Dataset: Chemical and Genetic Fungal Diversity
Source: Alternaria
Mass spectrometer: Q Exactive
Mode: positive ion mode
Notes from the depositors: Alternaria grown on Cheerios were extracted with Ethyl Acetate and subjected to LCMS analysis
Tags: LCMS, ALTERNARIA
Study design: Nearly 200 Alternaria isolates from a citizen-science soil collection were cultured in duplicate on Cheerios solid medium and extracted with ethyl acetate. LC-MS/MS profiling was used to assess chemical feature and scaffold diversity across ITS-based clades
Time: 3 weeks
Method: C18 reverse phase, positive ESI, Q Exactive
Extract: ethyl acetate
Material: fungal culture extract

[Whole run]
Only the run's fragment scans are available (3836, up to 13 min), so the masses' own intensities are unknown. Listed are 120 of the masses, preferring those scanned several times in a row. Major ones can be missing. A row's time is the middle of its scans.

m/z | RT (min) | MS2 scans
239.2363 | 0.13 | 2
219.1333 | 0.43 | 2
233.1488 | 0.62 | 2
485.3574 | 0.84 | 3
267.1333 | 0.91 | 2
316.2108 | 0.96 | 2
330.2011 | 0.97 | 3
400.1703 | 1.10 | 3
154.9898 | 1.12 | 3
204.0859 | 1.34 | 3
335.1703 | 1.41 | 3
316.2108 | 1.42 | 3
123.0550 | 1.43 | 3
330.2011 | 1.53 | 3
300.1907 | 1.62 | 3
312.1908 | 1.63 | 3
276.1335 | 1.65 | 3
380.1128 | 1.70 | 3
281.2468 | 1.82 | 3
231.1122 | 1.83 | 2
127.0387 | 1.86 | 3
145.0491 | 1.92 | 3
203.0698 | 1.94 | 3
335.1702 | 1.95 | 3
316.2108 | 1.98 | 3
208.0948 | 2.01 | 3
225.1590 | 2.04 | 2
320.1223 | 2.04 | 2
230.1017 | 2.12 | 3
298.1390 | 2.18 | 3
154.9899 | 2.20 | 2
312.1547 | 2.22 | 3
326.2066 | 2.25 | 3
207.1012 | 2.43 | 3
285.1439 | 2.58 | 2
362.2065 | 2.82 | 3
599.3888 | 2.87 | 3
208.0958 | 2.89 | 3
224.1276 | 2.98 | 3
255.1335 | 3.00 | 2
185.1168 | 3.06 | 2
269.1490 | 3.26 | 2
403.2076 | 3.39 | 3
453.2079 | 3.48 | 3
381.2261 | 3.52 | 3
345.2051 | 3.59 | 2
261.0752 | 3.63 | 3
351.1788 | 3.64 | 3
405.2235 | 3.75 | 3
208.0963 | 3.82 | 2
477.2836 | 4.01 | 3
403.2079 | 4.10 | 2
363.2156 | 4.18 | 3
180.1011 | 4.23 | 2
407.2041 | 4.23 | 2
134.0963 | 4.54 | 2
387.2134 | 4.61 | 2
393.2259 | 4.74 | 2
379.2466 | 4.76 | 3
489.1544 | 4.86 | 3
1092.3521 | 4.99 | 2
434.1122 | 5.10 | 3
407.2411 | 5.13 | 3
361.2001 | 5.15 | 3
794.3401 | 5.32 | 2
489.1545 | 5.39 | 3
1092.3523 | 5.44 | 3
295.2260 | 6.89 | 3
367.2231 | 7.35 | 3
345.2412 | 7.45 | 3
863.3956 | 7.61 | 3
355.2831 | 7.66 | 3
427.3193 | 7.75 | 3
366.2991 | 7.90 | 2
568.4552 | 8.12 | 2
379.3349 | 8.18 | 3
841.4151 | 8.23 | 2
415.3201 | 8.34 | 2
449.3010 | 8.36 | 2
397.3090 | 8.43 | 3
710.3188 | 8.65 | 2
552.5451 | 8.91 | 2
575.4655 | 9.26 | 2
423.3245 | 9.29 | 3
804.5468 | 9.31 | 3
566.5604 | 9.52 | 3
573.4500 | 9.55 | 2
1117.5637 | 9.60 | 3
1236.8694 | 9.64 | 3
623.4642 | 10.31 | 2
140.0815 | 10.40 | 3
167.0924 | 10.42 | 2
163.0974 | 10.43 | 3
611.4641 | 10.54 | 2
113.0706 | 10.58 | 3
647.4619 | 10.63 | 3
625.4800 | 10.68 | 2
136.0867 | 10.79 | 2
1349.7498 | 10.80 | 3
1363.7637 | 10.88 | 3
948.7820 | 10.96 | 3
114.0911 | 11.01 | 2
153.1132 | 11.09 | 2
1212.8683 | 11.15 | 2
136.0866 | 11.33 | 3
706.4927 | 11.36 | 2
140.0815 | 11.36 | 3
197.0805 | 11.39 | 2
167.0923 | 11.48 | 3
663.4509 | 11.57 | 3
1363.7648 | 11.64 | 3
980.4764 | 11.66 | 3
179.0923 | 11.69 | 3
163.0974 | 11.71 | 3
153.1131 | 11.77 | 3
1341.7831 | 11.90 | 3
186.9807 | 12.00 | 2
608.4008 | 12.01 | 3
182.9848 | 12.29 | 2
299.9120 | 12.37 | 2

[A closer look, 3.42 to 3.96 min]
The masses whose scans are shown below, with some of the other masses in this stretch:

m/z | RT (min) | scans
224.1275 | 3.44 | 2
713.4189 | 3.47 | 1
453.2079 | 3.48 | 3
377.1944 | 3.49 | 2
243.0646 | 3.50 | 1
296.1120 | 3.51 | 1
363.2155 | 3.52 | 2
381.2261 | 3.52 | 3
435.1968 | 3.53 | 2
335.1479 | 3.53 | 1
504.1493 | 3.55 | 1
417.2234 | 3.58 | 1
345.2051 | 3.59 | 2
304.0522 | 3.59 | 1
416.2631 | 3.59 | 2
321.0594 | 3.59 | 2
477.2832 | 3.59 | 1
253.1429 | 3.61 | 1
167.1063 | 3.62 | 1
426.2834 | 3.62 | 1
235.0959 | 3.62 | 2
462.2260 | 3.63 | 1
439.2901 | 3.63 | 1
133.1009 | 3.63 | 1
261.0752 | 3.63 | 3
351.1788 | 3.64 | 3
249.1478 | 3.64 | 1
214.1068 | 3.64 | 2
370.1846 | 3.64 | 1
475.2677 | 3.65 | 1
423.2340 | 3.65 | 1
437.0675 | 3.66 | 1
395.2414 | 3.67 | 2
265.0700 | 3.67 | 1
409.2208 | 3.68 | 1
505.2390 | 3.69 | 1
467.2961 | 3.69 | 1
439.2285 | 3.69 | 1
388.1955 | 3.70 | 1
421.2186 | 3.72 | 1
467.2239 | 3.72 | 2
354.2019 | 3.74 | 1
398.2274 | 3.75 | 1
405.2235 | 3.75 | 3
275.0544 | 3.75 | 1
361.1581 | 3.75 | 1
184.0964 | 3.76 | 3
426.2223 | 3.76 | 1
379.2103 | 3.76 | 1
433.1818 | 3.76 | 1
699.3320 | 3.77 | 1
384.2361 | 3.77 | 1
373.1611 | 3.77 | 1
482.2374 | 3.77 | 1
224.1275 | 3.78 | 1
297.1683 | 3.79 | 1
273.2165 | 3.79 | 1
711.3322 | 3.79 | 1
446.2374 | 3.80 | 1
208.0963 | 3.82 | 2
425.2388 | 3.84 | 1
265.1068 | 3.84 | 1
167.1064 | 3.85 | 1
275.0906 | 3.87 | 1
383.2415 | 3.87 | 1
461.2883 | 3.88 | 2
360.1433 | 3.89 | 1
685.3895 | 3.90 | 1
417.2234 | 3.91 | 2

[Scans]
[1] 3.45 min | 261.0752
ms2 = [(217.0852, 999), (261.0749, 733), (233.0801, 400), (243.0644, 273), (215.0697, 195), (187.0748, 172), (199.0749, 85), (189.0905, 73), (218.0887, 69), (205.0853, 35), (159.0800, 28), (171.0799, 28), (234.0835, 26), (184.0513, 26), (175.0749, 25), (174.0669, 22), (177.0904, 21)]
Composition C14H13O5+; not identified further. May be an in-source fragment.
Assigned peaks:
261.0749 = precursor
243.0644 = C14H11O4+ loss of H2O
233.0801 = C13H13O4+ loss of CO
217.0852 = C13H13O3+ loss of CO2
215.0697 = C13H11O3+ loss of CH2O2
199.0749 = C13H11O2+ loss of CH2O3
189.0905 = C12H13O2+ loss of C2O3
187.0748 = C12H11O2+ loss of C2H2O3

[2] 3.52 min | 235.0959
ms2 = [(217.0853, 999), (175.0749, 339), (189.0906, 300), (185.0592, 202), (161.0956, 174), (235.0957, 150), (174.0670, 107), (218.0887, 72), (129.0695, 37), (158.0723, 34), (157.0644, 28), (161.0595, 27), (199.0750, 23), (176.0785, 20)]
Composition C13H15O4+; not identified further.
Assigned peaks:
235.0957 = precursor
217.0853 = C13H13O3+ loss of H2O
189.0906 = C12H13O2+ loss of CH2O2
185.0592 = C12H9O2+
175.0749 = C11H11O2+ loss of C2H4O2
174.0670 = C11H10O2+•
161.0956 = C11H13O+ loss of C2H2O3

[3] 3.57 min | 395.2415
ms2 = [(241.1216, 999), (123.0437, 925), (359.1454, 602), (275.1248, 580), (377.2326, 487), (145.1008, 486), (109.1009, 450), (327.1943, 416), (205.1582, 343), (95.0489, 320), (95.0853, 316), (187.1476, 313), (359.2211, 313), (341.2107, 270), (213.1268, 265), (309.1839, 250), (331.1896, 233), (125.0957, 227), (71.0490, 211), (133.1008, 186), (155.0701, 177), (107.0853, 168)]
C22H35O6+; most likely C22H34O6 as [M+H]+. No structure assigned.
Assigned peaks:
377.2326 = C22H33O5+ loss of H2O
359.2211 = C22H31O4+ loss of 2 H2O
341.2107 = C22H29O3+ loss of 3 H2O
331.1896 = C20H27O4+
327.1943 = C21H27O3+
309.1839 = C21H25O2+
213.1268 = C15H17O+
205.1582 = C14H21O+ loss of C8H14O5
187.1476 = C14H19+
155.0701 = C8H11O3+
145.1008 = C11H13+
133.1008 = C10H13+
125.0957 = C8H13O+
123.0437 = C7H7O2+
109.1009 = C8H13+
107.0853 = C8H11+
95.0853 = C7H11+
95.0489 = C6H7O+
71.0490 = C4H7O+

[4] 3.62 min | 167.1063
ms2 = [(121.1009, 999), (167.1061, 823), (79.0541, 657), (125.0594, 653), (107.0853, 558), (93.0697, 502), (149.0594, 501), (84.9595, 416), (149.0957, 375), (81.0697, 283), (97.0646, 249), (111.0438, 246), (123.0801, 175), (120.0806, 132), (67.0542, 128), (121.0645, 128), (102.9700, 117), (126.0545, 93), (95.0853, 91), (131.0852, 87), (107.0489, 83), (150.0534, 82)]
Level 4: C10H15O2+.
Assigned peaks:
167.1061 = precursor
149.0957 = C10H13O+ loss of H2O
131.0852 = C10H11+ loss of 2 H2O
125.0594 = C7H9O2+ loss of C3H6
123.0801 = C8H11O+ loss of C2H4O
121.1009 = C9H13+ loss of CH2O2
121.0645 = C8H9O+ loss of C2H6O
111.0438 = C6H7O2+ loss of C4H8
107.0853 = C8H11+ loss of C2H4O2
107.0489 = C7H7O+ loss of C3H8O
97.0646 = C6H9O+ loss of C4H6O
95.0853 = C7H11+ loss of C3H4O2
93.0697 = C7H9+ loss of C3H6O2
81.0697 = C6H9+ loss of C4H6O2
79.0541 = C6H7+ loss of C4H8O2
67.0542 = C5H7+ loss of C5H8O2

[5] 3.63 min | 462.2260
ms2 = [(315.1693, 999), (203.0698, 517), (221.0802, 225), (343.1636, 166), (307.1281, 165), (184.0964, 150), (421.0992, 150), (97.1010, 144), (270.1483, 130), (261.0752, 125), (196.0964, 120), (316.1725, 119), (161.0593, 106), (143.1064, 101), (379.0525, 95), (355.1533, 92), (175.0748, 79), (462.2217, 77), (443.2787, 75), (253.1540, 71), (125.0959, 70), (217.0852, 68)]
Ion formula probably C28H32NO5+.
Assigned peaks:
462.2217 = precursor
355.1533 = C21H23O5+ loss of C7H9N
270.1483 = C17H20NO2+ loss of C11H12O3
261.0752 = C14H13O5+
221.0802 = C12H13O4+
217.0852 = C13H13O3+
203.0698 = C12H11O3+
196.0964 = C10H14NO3+
184.0964 = C9H14NO3+
175.0748 = C11H11O2+
161.0593 = C10H9O2+
143.1064 = C8H15O2+
125.0959 = C8H13O+
97.1010 = C7H13+
Possible structures for C28H31NO5 [M+H]+ (probability):
COc1cc(C=Cc2cccc(-c3ccccc3)c2C)cc(OC)c1CNC(C)(CO)C(=O)O, p=0.15
none of these, p=0.85

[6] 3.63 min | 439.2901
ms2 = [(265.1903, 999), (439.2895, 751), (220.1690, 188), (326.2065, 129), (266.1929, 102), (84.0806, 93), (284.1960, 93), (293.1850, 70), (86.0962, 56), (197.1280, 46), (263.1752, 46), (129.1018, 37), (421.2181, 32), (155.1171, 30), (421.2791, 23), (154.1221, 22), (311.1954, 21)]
Ion formula probably C22H39N4O5+.
Assigned peaks:
439.2895 = precursor
326.2065 = C16H28N3O4+ loss of C6H11NO
293.1850 = C16H25N2O3+ loss of C6H14N2O2
284.1960 = C14H26N3O3+ loss of C8H13NO2
265.1903 = C15H25N2O2+ loss of C7H14N2O3
263.1752 = C15H23N2O2+ loss of C7H16N2O3
220.1690 = C14H22NO+
197.1280 = C10H17N2O2+
86.0962 = C5H12N+
84.0806 = C5H10N+

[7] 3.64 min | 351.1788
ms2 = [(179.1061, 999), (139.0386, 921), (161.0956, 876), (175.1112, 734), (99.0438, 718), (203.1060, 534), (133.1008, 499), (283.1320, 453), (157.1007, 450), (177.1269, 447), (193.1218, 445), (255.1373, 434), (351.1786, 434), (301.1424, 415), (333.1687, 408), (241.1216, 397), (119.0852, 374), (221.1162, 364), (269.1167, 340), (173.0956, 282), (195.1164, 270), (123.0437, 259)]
Composition C19H27O6+; not identified further.
Assigned peaks:
351.1786 = precursor
333.1687 = C19H25O5+ loss of H2O
301.1424 = C18H21O4+
283.1320 = C18H19O3+
269.1167 = C17H17O3+
255.1373 = C17H19O2+
241.1216 = C16H17O2+
221.1162 = C13H17O3+ loss of C6H10O3
203.1060 = C13H15O2+ loss of C6H12O4
193.1218 = C12H17O2+ loss of C7H10O4
179.1061 = C11H15O2+ loss of C8H12O4
177.1269 = C12H17O+ loss of C7H10O5
175.1112 = C12H15O+ loss of C7H12O5
173.0956 = C12H13O+ loss of C7H14O5
161.0956 = C11H13O+ loss of C8H14O5
157.1007 = C12H13+ loss of C7H14O6
139.0386 = C7H7O3+
133.1008 = C10H13+
123.0437 = C7H7O2+
119.0852 = C9H11+
99.0438 = C5H7O2+

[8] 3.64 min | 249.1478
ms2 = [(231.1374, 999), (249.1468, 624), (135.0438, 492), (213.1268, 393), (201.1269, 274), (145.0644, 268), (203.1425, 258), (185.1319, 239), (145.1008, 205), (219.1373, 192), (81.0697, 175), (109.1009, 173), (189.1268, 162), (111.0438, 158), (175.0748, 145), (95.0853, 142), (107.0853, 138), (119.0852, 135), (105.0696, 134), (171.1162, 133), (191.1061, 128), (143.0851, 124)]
Composition C15H21O3+; not identified further.
Assigned peaks:
249.1468 = precursor
231.1374 = C15H19O2+ loss of H2O
219.1373 = C14H19O2+ loss of CH2O
213.1268 = C15H17O+ loss of 2 H2O
203.1425 = C14H19O+ loss of CH2O2
201.1269 = C14H17O+ loss of CH4O2
191.1061 = C12H15O2+ loss of C3H6O
189.1268 = C13H17O+ loss of C2H4O2
185.1319 = C14H17+ loss of CH2O2 + H2O
175.0748 = C11H11O2+ loss of C4H10O
171.1162 = C13H15+ loss of C2H6O3
145.1008 = C11H13+ loss of C4H8O3
145.0644 = C10H9O+ loss of C5H12O2
143.0851 = C11H11+ loss of C4H10O3
135.0438 = C8H7O2+ loss of C7H14O
119.0852 = C9H11+ loss of C6H10O3
111.0438 = C6H7O2+ loss of C9H14O
109.1009 = C8H13+ loss of C7H8O3
107.0853 = C8H11+ loss of C7H10O3
105.0696 = C8H9+ loss of C7H12O3
95.0853 = C7H11+ loss of C8H10O3
81.0697 = C6H9+ loss of C9H12O3

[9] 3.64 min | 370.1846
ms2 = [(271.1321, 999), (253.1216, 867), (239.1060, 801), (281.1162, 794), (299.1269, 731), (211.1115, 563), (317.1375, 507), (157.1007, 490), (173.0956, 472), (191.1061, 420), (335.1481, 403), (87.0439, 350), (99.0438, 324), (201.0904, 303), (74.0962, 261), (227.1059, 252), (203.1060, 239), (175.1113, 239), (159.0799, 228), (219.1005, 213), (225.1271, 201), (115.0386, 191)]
Composition C18H28NO7+; not identified further.
Assigned peaks:
335.1481 = C18H23O6+ loss of H2O + NH3
317.1375 = C18H21O5+ loss of 2 H2O + NH3
299.1269 = C18H19O4+
281.1162 = C18H17O3+
271.1321 = C17H19O3+
253.1216 = C17H17O2+
239.1060 = C16H15O2+
227.1059 = C15H15O2+
225.1271 = C16H17O+
219.1005 = C13H15O3+ loss of C5H13NO4
211.1115 = C15H15O+
203.1060 = C13H15O2+ loss of C5H13NO5
201.0904 = C13H13O2+
191.1061 = C12H15O2+ loss of C6H13NO5
175.1113 = C12H15O+ loss of C6H13NO6
173.0956 = C12H13O+ loss of C6H15NO6
159.0799 = C11H11O+
157.1007 = C12H13+
115.0386 = C5H7O3+
99.0438 = C5H7O2+
87.0439 = C4H7O2+

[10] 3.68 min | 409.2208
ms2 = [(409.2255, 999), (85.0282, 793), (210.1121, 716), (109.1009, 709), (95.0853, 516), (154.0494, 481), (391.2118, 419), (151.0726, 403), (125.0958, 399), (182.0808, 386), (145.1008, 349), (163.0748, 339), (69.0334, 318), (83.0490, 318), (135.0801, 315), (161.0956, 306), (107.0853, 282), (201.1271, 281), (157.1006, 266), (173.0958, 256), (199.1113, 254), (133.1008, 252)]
Small ions: 157.1006 C12H13+, 154.0494 C7H8NO3+, 145.1008 C11H13+, 135.0801 C9H11O+, 133.1008 C10H13+, 125.0958 C8H13O+, 109.1009 C8H13+, 107.0853 C8H11+, 95.0853 C7H11+, 85.0282 C4H5O2+, 83.0490 C5H7O+, 69.0334 C4H5O+. Formula candidates: C23H29N4O3+, score 0.15. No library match.

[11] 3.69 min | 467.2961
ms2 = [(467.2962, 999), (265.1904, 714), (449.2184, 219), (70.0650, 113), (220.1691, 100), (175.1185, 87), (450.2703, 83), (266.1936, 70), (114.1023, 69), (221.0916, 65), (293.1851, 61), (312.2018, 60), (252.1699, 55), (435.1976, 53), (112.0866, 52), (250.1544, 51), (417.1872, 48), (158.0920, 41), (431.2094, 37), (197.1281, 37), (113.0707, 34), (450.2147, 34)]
Mass differences fit NH3 to 450.2703. Small ions: 158.0920 C6H12N3O2+, 114.1023 C5H12N3+, 112.0866 C5H10N3+, 70.0650 C4H8N+. No confident formula. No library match.

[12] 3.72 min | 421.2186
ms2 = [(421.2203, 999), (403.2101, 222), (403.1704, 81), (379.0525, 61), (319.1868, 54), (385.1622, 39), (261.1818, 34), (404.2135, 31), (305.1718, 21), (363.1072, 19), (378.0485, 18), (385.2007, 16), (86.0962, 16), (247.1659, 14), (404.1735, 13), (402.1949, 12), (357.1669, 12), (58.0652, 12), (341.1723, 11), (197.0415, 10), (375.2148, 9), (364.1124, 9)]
C21H34NaO7+; most likely C21H34O7 as [M+Na]+. No structure assigned.

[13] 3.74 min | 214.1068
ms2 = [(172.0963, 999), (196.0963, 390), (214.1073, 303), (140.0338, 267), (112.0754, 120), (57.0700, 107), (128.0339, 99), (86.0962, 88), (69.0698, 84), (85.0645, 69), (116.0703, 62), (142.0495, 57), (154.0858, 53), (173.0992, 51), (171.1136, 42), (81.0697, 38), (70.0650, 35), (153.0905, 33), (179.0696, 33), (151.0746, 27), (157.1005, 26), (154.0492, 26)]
Composition C10H16NO4+; not identified further.
Assigned peaks:
214.1073 = precursor
196.0963 = C10H14NO3+ loss of H2O
172.0963 = C8H14NO3+ loss of C2H2O
154.0858 = C8H12NO2+ loss of C2H4O2
142.0495 = C6H8NO3+ loss of C4H8O
140.0338 = C6H6NO3+ loss of C4H10O
128.0339 = C5H6NO3+ loss of C5H10O
116.0703 = C5H10NO2+ loss of C5H6O2
112.0754 = C6H10NO+ loss of C4H6O3
86.0962 = C5H12N+ loss of C5H4O4
85.0645 = C5H9O+ loss of C5H7NO3
69.0698 = C5H9+ loss of C5H7NO4
57.0700 = C4H9+ loss of C6H7NO4

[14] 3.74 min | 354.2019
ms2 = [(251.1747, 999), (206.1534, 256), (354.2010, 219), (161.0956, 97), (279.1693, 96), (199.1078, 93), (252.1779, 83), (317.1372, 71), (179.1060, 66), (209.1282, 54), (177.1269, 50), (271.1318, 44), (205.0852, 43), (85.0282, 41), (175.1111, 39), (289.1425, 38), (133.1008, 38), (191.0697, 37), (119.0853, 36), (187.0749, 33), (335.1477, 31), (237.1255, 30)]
Formula candidates: C17H28N3O5+, score 0.14. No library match.

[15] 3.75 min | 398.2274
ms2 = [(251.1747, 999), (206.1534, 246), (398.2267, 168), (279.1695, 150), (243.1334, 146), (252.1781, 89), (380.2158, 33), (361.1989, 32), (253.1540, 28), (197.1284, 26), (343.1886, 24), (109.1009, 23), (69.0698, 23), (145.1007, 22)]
C19H32N3O6+; most likely C19H31N3O6 as [M+H]+. No structure assigned.
Assigned peaks:
398.2267 = precursor
279.1695 = C15H23N2O3+ loss of C4H9NO3
251.1747 = C14H23N2O2+ loss of C5H9NO4
243.1334 = C11H19N2O4+ loss of C8H13NO2
206.1534 = C13H20NO+ loss of C6H12N2O5

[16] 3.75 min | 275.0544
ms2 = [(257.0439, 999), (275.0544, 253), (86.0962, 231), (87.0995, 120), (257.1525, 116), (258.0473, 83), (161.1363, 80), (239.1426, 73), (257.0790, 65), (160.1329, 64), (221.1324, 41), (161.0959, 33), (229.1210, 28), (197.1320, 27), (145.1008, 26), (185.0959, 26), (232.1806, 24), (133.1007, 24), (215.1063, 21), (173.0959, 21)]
Mass differences fit H2O to 257.0439. Formula candidates: C12H13ClN2NaO2+, score 0.11. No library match.

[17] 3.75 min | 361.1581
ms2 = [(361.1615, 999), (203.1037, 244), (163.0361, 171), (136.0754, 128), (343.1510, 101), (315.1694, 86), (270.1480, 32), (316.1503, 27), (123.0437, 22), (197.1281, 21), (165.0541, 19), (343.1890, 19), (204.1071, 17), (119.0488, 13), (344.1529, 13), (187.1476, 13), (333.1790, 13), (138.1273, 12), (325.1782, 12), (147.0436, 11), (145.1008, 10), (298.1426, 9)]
Ion formula probably C18H26NaO6+.
Assigned peaks:
361.1615 = precursor
343.1510 = C18H24NaO5+ loss of H2O
203.1037 = C11H16NaO2+ loss of C7H10O4
187.1476 = C14H19+ loss of C4H7NaO6
165.0541 = C9H9O3+ loss of C9H17NaO3
163.0361 = C7H8NaO3+ loss of C11H18O3
147.0436 = C9H7O2+
145.1008 = C11H13+
123.0437 = C7H7O2+
119.0488 = C8H7O+

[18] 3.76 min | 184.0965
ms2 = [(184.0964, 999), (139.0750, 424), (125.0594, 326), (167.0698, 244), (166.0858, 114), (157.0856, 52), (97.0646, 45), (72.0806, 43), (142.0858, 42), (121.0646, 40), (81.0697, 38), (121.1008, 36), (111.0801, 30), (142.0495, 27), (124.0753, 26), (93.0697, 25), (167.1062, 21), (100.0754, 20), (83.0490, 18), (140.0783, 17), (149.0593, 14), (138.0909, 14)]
Composition C9H14NO3+; not identified further.
Assigned peaks:
184.0964 = precursor
167.0698 = C9H11O3+ loss of NH3
166.0858 = C9H12NO2+ loss of H2O
157.0856 = C8H13O3+ loss of HCN
142.0858 = C7H12NO2+ loss of C2H2O
142.0495 = C6H8NO3+ loss of C3H6
139.0750 = C8H11O2+ loss of CH3NO
125.0594 = C7H9O2+ loss of C2H5NO
124.0753 = C7H10NO+ loss of C2H4O2
121.0646 = C8H9O+ loss of CH5NO2
111.0801 = C7H11O+ loss of C2H3NO2
100.0754 = C5H10NO+ loss of C4H4O2
97.0646 = C6H9O+ loss of C3H5NO2
93.0697 = C7H9+ loss of C2H5NO3
83.0490 = C5H7O+ loss of C4H7NO2
81.0697 = C6H9+ loss of C3H5NO3
72.0806 = C4H10N+ loss of C5H4O3

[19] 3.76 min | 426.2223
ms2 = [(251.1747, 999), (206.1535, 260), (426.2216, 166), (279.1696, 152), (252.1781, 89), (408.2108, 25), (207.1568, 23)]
Ion formula probably C20H32N3O7+. A better scan would help confirm this.
Assigned peaks:
426.2216 = precursor
279.1696 = C15H23N2O3+ loss of C5H9NO4
251.1747 = C14H23N2O2+ loss of C6H9NO5
206.1535 = C13H20NO+

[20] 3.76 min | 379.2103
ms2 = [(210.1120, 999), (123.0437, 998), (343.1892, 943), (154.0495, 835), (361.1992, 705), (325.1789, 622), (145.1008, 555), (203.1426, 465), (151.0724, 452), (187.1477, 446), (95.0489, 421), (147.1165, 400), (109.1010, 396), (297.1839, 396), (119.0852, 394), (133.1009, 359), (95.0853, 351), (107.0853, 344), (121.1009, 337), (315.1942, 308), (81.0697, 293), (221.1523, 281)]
C21H31O6+; most likely C21H30O6 as [M+H]+. No structure assigned.
Assigned peaks:
361.1992 = C21H29O5+ loss of H2O
343.1892 = C21H27O4+ loss of 2 H2O
325.1789 = C21H25O3+ loss of 3 H2O
315.1942 = C20H27O3+ loss of CH2O2 + H2O
297.1839 = C20H25O2+
221.1523 = C14H21O2+ loss of C7H10O4
203.1426 = C14H19O+ loss of C7H12O5
187.1477 = C14H19+ loss of C7H12O6
147.1165 = C11H15+
145.1008 = C11H13+
133.1009 = C10H13+
123.0437 = C7H7O2+
121.1009 = C9H13+
119.0852 = C9H11+
109.1010 = C8H13+
107.0853 = C8H11+
95.0853 = C7H11+
95.0489 = C6H7O+
81.0697 = C6H9+

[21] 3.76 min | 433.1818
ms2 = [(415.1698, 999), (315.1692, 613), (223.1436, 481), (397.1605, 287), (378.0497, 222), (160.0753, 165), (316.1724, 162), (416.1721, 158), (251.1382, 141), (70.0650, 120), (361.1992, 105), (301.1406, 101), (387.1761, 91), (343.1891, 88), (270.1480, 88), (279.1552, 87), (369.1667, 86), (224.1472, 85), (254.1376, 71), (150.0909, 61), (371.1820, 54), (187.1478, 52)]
Mass differences fit 2 H2O to 397.1605, C5H8O4 to 301.1406. Small ions: 150.0909 C9H12NO+, 70.0650 C4H8N+. No confident formula. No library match.

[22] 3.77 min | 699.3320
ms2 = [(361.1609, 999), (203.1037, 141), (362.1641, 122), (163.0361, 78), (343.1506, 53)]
C36H52NaO12+; most likely C18H26O6 as [2M+Na]+. No structure assigned. Another ion of the same compound would help confirm this.
Assigned peaks:
361.1609 = C18H26NaO6+
343.1506 = C18H24NaO5+
203.1037 = C11H16NaO2+
163.0361 = C7H8NaO3+

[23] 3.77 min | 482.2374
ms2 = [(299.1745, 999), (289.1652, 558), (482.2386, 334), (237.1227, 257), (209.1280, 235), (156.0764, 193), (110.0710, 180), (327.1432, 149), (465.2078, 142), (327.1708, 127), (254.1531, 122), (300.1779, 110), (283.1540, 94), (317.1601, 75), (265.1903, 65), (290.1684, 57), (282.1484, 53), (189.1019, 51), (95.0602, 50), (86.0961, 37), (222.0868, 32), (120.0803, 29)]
Small ions: 156.0764 C6H10N3O2+, 110.0710 C5H8N3+, 95.0602 C5H7N2+. No confident formula. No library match.

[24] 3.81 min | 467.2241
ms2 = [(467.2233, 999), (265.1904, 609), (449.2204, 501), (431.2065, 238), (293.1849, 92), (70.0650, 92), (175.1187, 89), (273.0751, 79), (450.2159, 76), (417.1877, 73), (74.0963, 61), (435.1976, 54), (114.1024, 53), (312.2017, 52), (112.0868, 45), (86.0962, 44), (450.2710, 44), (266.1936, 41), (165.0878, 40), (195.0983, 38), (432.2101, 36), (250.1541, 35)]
Small ions: 114.1024 C5H12N3+, 112.0868 C5H10N3+, 86.0962 C5H12N+, 74.0963 C4H12N+, 70.0650 C4H8N+. No confident formula. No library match.

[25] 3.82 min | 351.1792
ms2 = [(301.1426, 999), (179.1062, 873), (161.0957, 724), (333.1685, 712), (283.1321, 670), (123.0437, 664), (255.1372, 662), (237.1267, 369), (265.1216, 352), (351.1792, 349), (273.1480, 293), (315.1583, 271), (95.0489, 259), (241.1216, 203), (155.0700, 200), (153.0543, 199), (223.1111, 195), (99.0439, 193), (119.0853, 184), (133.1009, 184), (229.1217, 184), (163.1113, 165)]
C19H27O6+; most likely C19H26O6 as [M+H]+. No structure assigned.
Assigned peaks:
351.1792 = precursor
333.1685 = C19H25O5+ loss of H2O
315.1583 = C19H23O4+ loss of 2 H2O
301.1426 = C18H21O4+
283.1321 = C18H19O3+
273.1480 = C17H21O3+ loss of C2H6O3
265.1216 = C18H17O2+
255.1372 = C17H19O2+
241.1216 = C16H17O2+
237.1267 = C17H17O+
229.1217 = C15H17O2+ loss of C4H10O4
223.1111 = C16H15O+
179.1062 = C11H15O2+ loss of C8H12O4
163.1113 = C11H15O+ loss of C8H12O5
161.0957 = C11H13O+ loss of C8H14O5
155.0700 = C8H11O3+ loss of C11H16O3
153.0543 = C8H9O3+ loss of C11H18O3
133.1009 = C10H13+
123.0437 = C7H7O2+
119.0853 = C9H11+
99.0439 = C5H7O2+
95.0489 = C6H7O+
Possible structures for C19H26O6 [M+H]+ (probability):
COC(=O)C(C)=CCCC(C)=CCC1(CC(=O)O)CC(=O)CCC1=O, p=0.07
C=C(CCC(=O)O)C1CCC2(C)OC3=C(CC12)C(=O)C(OC)CC3O (in silico), p=0.03
none of these, p=0.90

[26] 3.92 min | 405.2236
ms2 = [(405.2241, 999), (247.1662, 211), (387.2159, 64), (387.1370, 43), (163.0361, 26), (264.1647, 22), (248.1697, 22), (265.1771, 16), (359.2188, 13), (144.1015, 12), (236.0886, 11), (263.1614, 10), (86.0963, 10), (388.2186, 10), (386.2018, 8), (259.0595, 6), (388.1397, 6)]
C21H34NaO6+; most likely C21H34O6 as [M+Na]+. No structure assigned. A better scan would help confirm this.
Assigned peaks:
405.2241 = precursor
359.2188 = C20H32NaO4+ loss of CH2O2
265.1771 = C14H26NaO3+ loss of C7H8O3
263.1614 = C14H24NaO3+ loss of C7H10O3
247.1662 = C14H24NaO2+ loss of C7H10O4
163.0361 = C7H8NaO3+

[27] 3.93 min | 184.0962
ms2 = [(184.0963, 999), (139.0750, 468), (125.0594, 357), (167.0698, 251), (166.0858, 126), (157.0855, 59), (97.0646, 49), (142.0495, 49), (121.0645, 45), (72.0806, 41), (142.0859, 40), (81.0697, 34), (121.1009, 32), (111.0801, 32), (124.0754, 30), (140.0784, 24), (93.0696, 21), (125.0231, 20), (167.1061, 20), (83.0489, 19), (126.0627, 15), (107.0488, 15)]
C9H14NO3+; most likely C9H13NO3 as [M+H]+. No structure assigned.
Assigned peaks:
184.0963 = precursor
167.0698 = C9H11O3+ loss of NH3
166.0858 = C9H12NO2+ loss of H2O
157.0855 = C8H13O3+ loss of HCN
142.0859 = C7H12NO2+ loss of C2H2O
142.0495 = C6H8NO3+ loss of C3H6
139.0750 = C8H11O2+ loss of CH3NO
125.0594 = C7H9O2+ loss of C2H5NO
125.0231 = C6H5O3+ loss of C3H9N
124.0754 = C7H10NO+ loss of C2H4O2
121.0645 = C8H9O+ loss of CH5NO2
111.0801 = C7H11O+ loss of C2H3NO2
97.0646 = C6H9O+ loss of C3H5NO2
93.0696 = C7H9+ loss of C2H5NO3
81.0697 = C6H9+ loss of C3H5NO3
72.0806 = C4H10N+ loss of C5H4O3
Possible structures for C9H13NO3 [M+H]+ (probability):
3-Aipta, CC(=O)C1=C(O)C(C(C)C)NC1=O, p=0.15
none of these, p=0.85

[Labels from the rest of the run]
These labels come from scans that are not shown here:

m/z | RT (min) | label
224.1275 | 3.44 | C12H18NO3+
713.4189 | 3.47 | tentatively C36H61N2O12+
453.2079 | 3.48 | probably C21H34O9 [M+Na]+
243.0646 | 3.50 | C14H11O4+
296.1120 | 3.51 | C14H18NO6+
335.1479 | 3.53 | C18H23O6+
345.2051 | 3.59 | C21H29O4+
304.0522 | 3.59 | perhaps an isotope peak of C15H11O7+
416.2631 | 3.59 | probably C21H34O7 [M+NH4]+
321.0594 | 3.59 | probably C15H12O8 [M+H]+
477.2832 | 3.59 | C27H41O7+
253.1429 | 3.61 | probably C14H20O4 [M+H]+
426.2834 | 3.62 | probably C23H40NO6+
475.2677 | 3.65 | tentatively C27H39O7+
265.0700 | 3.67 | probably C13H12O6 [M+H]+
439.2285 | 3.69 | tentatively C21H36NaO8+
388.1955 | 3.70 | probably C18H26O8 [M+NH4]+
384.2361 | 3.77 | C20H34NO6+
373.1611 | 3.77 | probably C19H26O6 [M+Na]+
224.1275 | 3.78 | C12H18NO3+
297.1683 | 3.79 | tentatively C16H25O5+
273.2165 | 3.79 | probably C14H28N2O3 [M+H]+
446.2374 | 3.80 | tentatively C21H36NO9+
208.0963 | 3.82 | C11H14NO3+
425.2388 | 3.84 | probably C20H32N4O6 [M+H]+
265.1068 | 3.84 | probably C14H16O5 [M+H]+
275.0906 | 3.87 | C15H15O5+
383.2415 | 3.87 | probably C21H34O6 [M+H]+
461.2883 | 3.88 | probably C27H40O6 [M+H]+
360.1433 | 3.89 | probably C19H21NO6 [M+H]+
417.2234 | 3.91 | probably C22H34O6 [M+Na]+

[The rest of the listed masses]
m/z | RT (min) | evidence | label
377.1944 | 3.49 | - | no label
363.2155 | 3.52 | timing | probably [M+H-2H2O]+ of the molecule that gives 416.2631 (C21H34O7)
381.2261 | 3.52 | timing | probably [M+H-H2O]+ of the molecule that gives 416.2631 (C21H34O7)
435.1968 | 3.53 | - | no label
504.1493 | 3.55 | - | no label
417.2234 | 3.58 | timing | probably [M+Na]+ of the molecule that gives 395.2414 (C22H34O6)
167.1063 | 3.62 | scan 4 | C10H15O2+
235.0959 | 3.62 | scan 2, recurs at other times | C13H15O4+ (perhaps background, or a peak's tail)
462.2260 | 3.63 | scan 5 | tentatively C28H32NO5+
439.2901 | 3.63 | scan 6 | tentatively C22H39N4O5+
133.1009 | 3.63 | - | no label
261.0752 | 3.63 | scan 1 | C14H13O5+
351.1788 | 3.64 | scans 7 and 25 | probably C19H26O6 [M+H]+
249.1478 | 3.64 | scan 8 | C15H21O3+
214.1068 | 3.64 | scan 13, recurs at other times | C10H16NO4+ (perhaps background, or a peak's tail)
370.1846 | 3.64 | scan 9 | C18H28NO7+
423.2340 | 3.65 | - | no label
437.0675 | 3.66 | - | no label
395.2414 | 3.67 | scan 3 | probably C22H34O6 [M+H]+
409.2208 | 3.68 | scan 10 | no label
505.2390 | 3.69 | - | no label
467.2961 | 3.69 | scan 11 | no label
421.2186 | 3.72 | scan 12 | probably C21H34O7 [M+Na]+
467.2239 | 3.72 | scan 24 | no label
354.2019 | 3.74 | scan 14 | no label
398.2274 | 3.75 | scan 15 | probably C19H31N3O6 [M+H]+
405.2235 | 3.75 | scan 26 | probably C21H34O6 [M+Na]+
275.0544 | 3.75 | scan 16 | no label
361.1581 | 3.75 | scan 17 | tentatively C18H26NaO6+
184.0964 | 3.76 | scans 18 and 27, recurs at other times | probably C9H13NO3 [M+H]+ (perhaps background, or a peak's tail)
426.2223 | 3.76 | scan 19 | tentatively C20H32N3O7+
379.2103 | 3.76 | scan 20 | probably C21H30O6 [M+H]+
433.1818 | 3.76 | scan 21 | no label
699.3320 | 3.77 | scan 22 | probably C18H26O6 [2M+Na]+
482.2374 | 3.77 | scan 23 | no label
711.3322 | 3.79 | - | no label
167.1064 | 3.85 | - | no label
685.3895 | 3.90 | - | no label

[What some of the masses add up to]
- At 3.59 min, 3 masses probably come from one molecule, C21H34O7: 416.2631 [M+NH4]+, 381.2261 [M+H-H2O]+ and 363.2155 [M+H-2H2O]+.
- At 3.67 min, 2 masses probably come from one molecule, C22H34O6: 395.2414 [M+H]+ and 417.2234 [M+Na]+.